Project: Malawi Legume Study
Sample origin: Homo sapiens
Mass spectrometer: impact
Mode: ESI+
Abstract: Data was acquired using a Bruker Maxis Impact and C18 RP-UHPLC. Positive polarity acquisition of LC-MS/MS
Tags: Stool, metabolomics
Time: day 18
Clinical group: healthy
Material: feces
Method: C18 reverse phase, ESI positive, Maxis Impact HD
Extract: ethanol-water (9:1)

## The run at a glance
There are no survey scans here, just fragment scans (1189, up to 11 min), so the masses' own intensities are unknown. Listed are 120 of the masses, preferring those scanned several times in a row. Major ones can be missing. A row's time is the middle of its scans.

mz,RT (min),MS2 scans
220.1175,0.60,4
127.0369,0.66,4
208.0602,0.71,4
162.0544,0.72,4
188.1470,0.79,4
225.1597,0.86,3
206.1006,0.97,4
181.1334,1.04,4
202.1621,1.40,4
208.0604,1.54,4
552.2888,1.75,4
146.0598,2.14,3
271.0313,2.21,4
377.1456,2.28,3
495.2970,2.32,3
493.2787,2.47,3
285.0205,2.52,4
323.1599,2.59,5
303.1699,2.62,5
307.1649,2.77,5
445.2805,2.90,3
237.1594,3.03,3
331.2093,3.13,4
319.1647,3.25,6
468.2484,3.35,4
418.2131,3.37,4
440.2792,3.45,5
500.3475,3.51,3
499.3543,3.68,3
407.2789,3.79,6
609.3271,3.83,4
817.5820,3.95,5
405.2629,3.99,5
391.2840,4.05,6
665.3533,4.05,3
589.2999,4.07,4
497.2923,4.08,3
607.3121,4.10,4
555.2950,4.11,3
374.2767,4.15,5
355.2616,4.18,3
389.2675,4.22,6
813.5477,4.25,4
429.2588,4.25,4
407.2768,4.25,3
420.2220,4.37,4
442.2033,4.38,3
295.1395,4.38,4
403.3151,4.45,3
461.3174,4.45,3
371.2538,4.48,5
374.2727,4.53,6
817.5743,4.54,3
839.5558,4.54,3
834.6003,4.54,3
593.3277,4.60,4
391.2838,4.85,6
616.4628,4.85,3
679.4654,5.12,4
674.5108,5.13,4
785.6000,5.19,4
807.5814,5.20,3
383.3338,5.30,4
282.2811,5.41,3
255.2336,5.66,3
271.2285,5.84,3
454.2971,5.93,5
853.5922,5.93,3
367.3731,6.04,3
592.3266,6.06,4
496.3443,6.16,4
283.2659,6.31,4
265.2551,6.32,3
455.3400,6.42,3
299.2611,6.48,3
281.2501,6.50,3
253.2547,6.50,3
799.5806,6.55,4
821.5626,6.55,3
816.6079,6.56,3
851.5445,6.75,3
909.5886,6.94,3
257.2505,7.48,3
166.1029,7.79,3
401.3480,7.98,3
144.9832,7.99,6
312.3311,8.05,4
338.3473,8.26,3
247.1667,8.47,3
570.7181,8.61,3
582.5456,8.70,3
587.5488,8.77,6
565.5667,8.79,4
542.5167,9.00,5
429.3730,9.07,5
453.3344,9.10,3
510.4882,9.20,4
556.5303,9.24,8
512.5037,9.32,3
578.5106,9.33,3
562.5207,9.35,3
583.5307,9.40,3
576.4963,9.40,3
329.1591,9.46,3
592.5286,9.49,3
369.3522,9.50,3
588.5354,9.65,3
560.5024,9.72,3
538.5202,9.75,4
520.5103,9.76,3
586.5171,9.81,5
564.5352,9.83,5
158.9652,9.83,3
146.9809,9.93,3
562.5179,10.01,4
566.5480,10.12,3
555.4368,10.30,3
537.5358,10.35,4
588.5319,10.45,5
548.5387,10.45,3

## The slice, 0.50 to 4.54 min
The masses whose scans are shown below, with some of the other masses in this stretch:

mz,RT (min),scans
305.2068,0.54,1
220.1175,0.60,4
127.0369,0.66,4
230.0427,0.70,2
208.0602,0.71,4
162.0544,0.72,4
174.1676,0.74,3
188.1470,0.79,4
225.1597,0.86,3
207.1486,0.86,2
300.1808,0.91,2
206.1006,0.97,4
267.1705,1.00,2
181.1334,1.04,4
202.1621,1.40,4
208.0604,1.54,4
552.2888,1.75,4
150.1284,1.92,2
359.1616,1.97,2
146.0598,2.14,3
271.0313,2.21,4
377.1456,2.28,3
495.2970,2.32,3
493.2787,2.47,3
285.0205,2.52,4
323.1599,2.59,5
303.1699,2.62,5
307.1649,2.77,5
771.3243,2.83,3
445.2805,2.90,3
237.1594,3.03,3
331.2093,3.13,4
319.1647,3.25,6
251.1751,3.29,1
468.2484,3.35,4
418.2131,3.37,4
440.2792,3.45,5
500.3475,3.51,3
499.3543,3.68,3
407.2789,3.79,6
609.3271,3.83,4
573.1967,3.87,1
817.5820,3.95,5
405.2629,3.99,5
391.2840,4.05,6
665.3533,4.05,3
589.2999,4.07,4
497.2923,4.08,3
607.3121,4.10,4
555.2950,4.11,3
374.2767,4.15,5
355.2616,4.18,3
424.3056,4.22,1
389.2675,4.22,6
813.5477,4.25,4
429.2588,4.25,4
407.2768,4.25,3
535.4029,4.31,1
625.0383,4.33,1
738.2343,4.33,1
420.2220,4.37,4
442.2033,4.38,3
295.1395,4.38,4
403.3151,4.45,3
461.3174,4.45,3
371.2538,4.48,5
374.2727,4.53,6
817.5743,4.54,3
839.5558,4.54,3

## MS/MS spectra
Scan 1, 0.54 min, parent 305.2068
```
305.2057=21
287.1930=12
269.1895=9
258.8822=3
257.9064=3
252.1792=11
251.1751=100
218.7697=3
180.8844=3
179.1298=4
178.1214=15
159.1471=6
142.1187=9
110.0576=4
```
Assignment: Precursor loses 3 H2O to 251.1751. Candidate ion formulas, none certain: C14H29N2O5+, score 0.56. If right, neutral C14H28N2O5, [M+H]+. Assuming C14H29N2O5+: assigned ions: 251.1751 C14H23N2O2+, 178.1214 C11H16NO+. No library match.

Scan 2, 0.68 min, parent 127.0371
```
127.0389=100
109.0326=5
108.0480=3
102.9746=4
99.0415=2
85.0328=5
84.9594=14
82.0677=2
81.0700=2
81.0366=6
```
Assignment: Precursor loses CO to 99.0415. No formula scored well. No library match.

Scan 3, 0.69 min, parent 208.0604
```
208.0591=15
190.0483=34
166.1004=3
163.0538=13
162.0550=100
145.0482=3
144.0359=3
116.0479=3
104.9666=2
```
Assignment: C10H10NO4+; most likely C10H9NO4 as [M+H]+. No structure assigned. A better scan would help confirm this.
Peak formulas, by exact mass:
162.0550 C9H8NO2+ loss of CH2O2
208.0591 precursor

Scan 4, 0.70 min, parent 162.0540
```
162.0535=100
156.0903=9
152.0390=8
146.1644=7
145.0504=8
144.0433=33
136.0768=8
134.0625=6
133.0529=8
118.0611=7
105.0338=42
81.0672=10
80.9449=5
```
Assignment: Precursor loses H2O to 144.0433. Candidate ion formulas, none certain: C9H8NO2+, score 0.93. Assuming C9H8NO2+: assigned product ions: 144.0433 C9H6NO+, 105.0338 C7H5O+. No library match.

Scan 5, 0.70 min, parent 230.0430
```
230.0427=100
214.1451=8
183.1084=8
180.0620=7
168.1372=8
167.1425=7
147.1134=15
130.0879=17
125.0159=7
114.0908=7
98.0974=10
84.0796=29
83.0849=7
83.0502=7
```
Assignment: Appears at about the same time as scan 3, and the two masses fit one molecule, C10H9NO4, as [M+H]+ there and [M+Na]+ here. So this ion is probably C10H9NNaO4+.

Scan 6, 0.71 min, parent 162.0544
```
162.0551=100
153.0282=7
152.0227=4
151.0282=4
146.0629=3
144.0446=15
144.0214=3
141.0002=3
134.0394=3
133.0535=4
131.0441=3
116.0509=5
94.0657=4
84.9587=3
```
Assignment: The ion is C9H8NO2+. Possibly formed in the source.

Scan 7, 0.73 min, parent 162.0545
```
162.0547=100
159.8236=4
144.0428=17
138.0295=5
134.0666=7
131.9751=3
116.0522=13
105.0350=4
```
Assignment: Tentative composition C9H8NO2+. A better scan would help confirm this.

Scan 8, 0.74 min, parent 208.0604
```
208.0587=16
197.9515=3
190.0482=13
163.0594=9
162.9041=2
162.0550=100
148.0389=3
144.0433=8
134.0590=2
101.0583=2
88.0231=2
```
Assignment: C10H10NO4+; most likely C10H9NO4 as [M+H]+. No structure assigned. A better scan would help confirm this.
Peak formulas, by exact mass:
144.0433 C9H6NO+ loss of CH2O2 + H2O
162.0550 C9H8NO2+ loss of CH2O2
208.0587 precursor

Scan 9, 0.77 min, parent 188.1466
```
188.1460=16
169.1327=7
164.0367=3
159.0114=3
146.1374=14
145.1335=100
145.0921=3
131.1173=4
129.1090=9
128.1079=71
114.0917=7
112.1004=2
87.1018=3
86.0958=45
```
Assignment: By mass alone: 86.0958 C5H12N+. No formula scored well. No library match.

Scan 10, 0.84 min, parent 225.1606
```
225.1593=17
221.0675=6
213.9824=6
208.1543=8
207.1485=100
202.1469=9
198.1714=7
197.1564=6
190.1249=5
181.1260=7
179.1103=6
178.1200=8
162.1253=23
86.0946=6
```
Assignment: Tentative composition C12H21N2O2+.
Peak formulas, by exact mass:
207.1485 C12H19N2O+ loss of H2O
225.1593 precursor

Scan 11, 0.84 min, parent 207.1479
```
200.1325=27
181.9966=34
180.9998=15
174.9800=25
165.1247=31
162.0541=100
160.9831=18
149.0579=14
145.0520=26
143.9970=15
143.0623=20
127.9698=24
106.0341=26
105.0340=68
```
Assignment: Tentative composition C12H19N2O+. A better scan would help confirm this. Some main peaks are unassigned, so the spectrum may be mixed.

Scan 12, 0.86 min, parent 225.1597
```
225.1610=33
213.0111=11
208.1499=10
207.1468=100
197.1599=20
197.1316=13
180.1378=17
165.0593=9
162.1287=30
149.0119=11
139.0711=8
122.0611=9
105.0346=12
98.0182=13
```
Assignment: Tentative composition C12H21N2O2+.

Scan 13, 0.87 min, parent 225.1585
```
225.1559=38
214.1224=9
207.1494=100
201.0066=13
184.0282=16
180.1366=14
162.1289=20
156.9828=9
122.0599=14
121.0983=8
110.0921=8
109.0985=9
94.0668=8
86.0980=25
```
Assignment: Tentative composition C12H21N2O2+. A better scan would help confirm this.
Peak formulas, by exact mass:
121.0983 C4H13N2O2+
122.0599 C7H8NO+
162.1289 C11H16N+ loss of CH5NO2
207.1494 C12H19N2O+ loss of H2O

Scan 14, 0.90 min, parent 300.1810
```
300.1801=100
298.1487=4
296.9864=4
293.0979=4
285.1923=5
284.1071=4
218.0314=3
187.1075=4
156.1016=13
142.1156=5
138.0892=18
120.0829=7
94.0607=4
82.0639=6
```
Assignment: The ion is C15H26NO5+.

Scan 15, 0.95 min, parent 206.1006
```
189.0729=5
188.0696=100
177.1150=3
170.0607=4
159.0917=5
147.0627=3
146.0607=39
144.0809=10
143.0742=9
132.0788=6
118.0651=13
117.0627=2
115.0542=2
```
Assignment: By mass alone: 144.0809 C10H10N+, 118.0651 C8H8N+. No formula scored well. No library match.

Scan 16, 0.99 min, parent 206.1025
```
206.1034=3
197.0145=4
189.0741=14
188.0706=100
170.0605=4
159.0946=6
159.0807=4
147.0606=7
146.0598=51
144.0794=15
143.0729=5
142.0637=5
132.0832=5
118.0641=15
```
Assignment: No formula scored well. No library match.

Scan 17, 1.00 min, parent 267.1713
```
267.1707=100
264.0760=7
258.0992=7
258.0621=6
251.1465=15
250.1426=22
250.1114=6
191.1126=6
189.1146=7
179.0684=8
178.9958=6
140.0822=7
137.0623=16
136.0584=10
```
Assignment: Tentative composition C14H23N2O3+.

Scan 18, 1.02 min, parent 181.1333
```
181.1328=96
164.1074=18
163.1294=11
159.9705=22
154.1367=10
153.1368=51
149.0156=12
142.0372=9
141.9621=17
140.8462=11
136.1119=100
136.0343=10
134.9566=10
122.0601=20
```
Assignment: C10H17N2O+; most likely C10H16N2O as [M+H]+. No structure assigned.
Peak formulas, by exact mass:
122.0601 C7H8NO+ loss of C3H9N
136.1119 C9H14N+ loss of CH3NO
164.1074 C10H14NO+ loss of NH3
181.1328 precursor

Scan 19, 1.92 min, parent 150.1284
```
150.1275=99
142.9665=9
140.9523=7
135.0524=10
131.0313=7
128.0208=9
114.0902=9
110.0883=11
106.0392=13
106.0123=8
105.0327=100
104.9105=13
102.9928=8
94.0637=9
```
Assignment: Tentative composition C10H16N+. Possibly formed in the source.

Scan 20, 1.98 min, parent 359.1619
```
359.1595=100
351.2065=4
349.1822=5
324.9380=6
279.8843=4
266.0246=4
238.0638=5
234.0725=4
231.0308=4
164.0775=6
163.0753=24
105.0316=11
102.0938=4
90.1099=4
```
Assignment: No formula scored well. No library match.

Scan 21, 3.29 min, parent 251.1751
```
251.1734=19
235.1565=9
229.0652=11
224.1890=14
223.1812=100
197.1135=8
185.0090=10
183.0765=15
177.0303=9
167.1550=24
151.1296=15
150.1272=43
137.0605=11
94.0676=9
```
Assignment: Tentative composition C14H23N2O2+.
Peak formulas, by exact mass:
137.0605 C8H9O2+
150.1272 C10H16N+
167.1550 C10H19N2+ loss of C4H4O2
223.1812 C13H23N2O+ loss of CO
251.1734 precursor

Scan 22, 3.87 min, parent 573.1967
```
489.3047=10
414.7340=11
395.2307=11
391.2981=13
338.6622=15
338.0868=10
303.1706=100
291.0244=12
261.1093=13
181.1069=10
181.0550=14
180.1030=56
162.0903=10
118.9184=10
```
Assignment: No formula scored well. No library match.

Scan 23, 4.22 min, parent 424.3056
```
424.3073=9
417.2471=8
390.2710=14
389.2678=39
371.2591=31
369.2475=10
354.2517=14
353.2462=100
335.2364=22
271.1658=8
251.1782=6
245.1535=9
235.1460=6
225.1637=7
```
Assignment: Tentatively 7-Ketodeoxycholic acid, CC(CCC(=O)O)C1CCC2C3C(=O)CC4CC(O)CCC4(C)C3CC(O)C12C (C24H38O5, [M+NH4]+). Class: Steroids and steroid derivatives.
Peak formulas, by exact mass:
225.1637 C17H21+
335.2364 C24H31O+
353.2462 C24H33O2+
371.2591 C24H35O3+ loss of 2 H2O + NH3
389.2678 C24H37O4+ loss of H2O + NH3
424.3073 precursor
Possible structures for C24H38O5 [M+NH4]+ (probability):
7-Ketodeoxycholic acid, CC(CCC(=O)O)C1CCC2C3C(=O)CC4CC(O)CCC4(C)C3CC(O)C12C, p=0.63
something else, p=0.37

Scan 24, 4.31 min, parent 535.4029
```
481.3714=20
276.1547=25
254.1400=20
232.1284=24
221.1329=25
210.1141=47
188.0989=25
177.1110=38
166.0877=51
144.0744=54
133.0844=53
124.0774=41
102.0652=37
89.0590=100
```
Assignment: Precursor loses 3 H2O to 481.3714. By mass alone: 166.0877 C9H12NO2+, 102.0652 C3H8N3O+, 89.0590 C4H9O2+. No formula scored well. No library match.

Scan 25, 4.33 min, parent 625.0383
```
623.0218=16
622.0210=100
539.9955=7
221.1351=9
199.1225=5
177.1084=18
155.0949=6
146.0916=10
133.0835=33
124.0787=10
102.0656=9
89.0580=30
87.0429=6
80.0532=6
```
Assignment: By mass alone: 146.0916 C5H12N3O2+, 102.0656 C3H8N3O+, 87.0429 C4H7O2+. No formula scored well. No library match.

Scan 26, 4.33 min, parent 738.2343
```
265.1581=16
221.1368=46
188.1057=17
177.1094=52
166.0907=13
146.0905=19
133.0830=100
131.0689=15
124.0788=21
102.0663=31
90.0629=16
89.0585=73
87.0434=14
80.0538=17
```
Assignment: By mass alone: 89.0585 C4H9O2+, 87.0434 C4H7O2+. No formula scored well. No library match.

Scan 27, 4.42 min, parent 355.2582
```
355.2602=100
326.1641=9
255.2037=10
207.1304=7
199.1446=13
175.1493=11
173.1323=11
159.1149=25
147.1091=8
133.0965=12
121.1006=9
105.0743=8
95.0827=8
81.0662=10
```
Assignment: By mass alone: 173.1323 C13H17+, 133.0965 C5H13N2O2+. No formula scored well. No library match.

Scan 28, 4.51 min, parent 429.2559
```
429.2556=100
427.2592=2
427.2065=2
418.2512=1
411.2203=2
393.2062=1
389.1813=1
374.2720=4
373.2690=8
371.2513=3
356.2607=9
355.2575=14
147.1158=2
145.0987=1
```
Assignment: This mass peaks at the same time as that of scan 23, and together they fit one molecule, C24H38O5, as [M+NH4]+ there and [M+Na]+ here. Without that clue: Precursor loses C2H2O3 to 355.2575. No formula scored well. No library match.

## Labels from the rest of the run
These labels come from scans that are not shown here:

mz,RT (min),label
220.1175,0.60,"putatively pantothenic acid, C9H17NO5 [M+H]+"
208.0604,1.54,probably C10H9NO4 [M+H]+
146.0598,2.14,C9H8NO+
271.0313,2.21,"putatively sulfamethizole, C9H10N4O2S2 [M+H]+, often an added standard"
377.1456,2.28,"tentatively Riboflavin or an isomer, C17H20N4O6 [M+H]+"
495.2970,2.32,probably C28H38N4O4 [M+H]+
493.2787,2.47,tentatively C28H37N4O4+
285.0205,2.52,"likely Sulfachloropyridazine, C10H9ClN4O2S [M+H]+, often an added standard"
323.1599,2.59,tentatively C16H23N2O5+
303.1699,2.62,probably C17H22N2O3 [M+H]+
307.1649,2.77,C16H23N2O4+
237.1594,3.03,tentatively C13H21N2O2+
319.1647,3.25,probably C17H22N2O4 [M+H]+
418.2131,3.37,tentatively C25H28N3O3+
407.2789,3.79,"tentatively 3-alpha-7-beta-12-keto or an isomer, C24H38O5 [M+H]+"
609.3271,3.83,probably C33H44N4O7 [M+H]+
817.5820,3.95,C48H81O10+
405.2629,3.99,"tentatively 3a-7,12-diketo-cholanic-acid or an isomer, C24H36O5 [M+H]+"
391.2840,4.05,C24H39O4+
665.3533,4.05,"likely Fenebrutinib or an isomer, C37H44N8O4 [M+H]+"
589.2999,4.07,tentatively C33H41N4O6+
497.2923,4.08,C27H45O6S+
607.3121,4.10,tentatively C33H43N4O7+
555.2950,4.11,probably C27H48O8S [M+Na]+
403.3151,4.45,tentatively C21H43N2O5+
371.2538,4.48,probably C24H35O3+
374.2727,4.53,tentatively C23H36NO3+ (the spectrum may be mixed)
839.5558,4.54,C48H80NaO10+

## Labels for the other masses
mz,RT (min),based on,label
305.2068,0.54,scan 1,unknown
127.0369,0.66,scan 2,unknown
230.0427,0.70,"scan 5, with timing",probably [M+Na]+ of the molecule that gives 208.0602 (C10H9NO4)
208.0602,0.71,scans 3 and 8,probably C10H9NO4 [M+H]+
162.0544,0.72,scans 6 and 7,probably C9H8NO2+
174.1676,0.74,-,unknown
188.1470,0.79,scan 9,unknown
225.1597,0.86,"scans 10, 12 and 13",tentatively C12H21N2O2+
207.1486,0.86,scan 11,tentatively C12H19N2O+ (the spectrum may be mixed)
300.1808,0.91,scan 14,probably C15H26NO5+
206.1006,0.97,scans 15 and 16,unknown
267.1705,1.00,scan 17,tentatively C14H23N2O3+
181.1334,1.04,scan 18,probably C10H16N2O [M+H]+
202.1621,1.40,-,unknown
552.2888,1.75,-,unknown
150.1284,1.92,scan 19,tentatively C10H16N+
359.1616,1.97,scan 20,unknown
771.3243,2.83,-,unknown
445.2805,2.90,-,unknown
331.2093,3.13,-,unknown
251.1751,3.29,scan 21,tentatively C14H23N2O2+
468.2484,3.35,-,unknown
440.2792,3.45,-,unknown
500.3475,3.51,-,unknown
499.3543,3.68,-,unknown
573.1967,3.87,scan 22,unknown
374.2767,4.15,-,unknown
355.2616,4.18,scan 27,unknown
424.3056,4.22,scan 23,"tentatively 7-Ketodeoxycholic acid, C24H38O5 [M+NH4]+"
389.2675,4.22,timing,probably [M+H-H2O]+ of the molecule that gives 424.3056 (tentatively 7-Ketodeoxycholic acid)
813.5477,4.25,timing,probably [2M+H]+ of the molecule that gives 424.3056 (tentatively 7-Ketodeoxycholic acid)
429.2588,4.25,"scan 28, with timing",probably [M+Na]+ of the molecule that gives 424.3056 (tentatively 7-Ketodeoxycholic acid)
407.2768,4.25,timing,probably [M+H]+ of the molecule that gives 424.3056 (tentatively 7-Ketodeoxycholic acid)
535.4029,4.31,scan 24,unknown
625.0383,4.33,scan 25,unknown
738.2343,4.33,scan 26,unknown
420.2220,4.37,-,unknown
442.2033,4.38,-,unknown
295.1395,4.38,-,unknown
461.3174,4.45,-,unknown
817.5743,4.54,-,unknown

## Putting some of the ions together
- At 0.71 min, 2 masses probably come from one molecule, C10H9NO4: 208.0602 [M+H]+ and 230.0427 [M+Na]+.
- At 4.22 min, 5 masses probably come from one molecule, tentatively 7-Ketodeoxycholic acid (C24H38O5): 424.3056 [M+NH4]+, 407.2768 [M+H]+, 429.2588 [M+Na]+, 389.2675 [M+H-H2O]+ and 813.5477 [2M+H]+.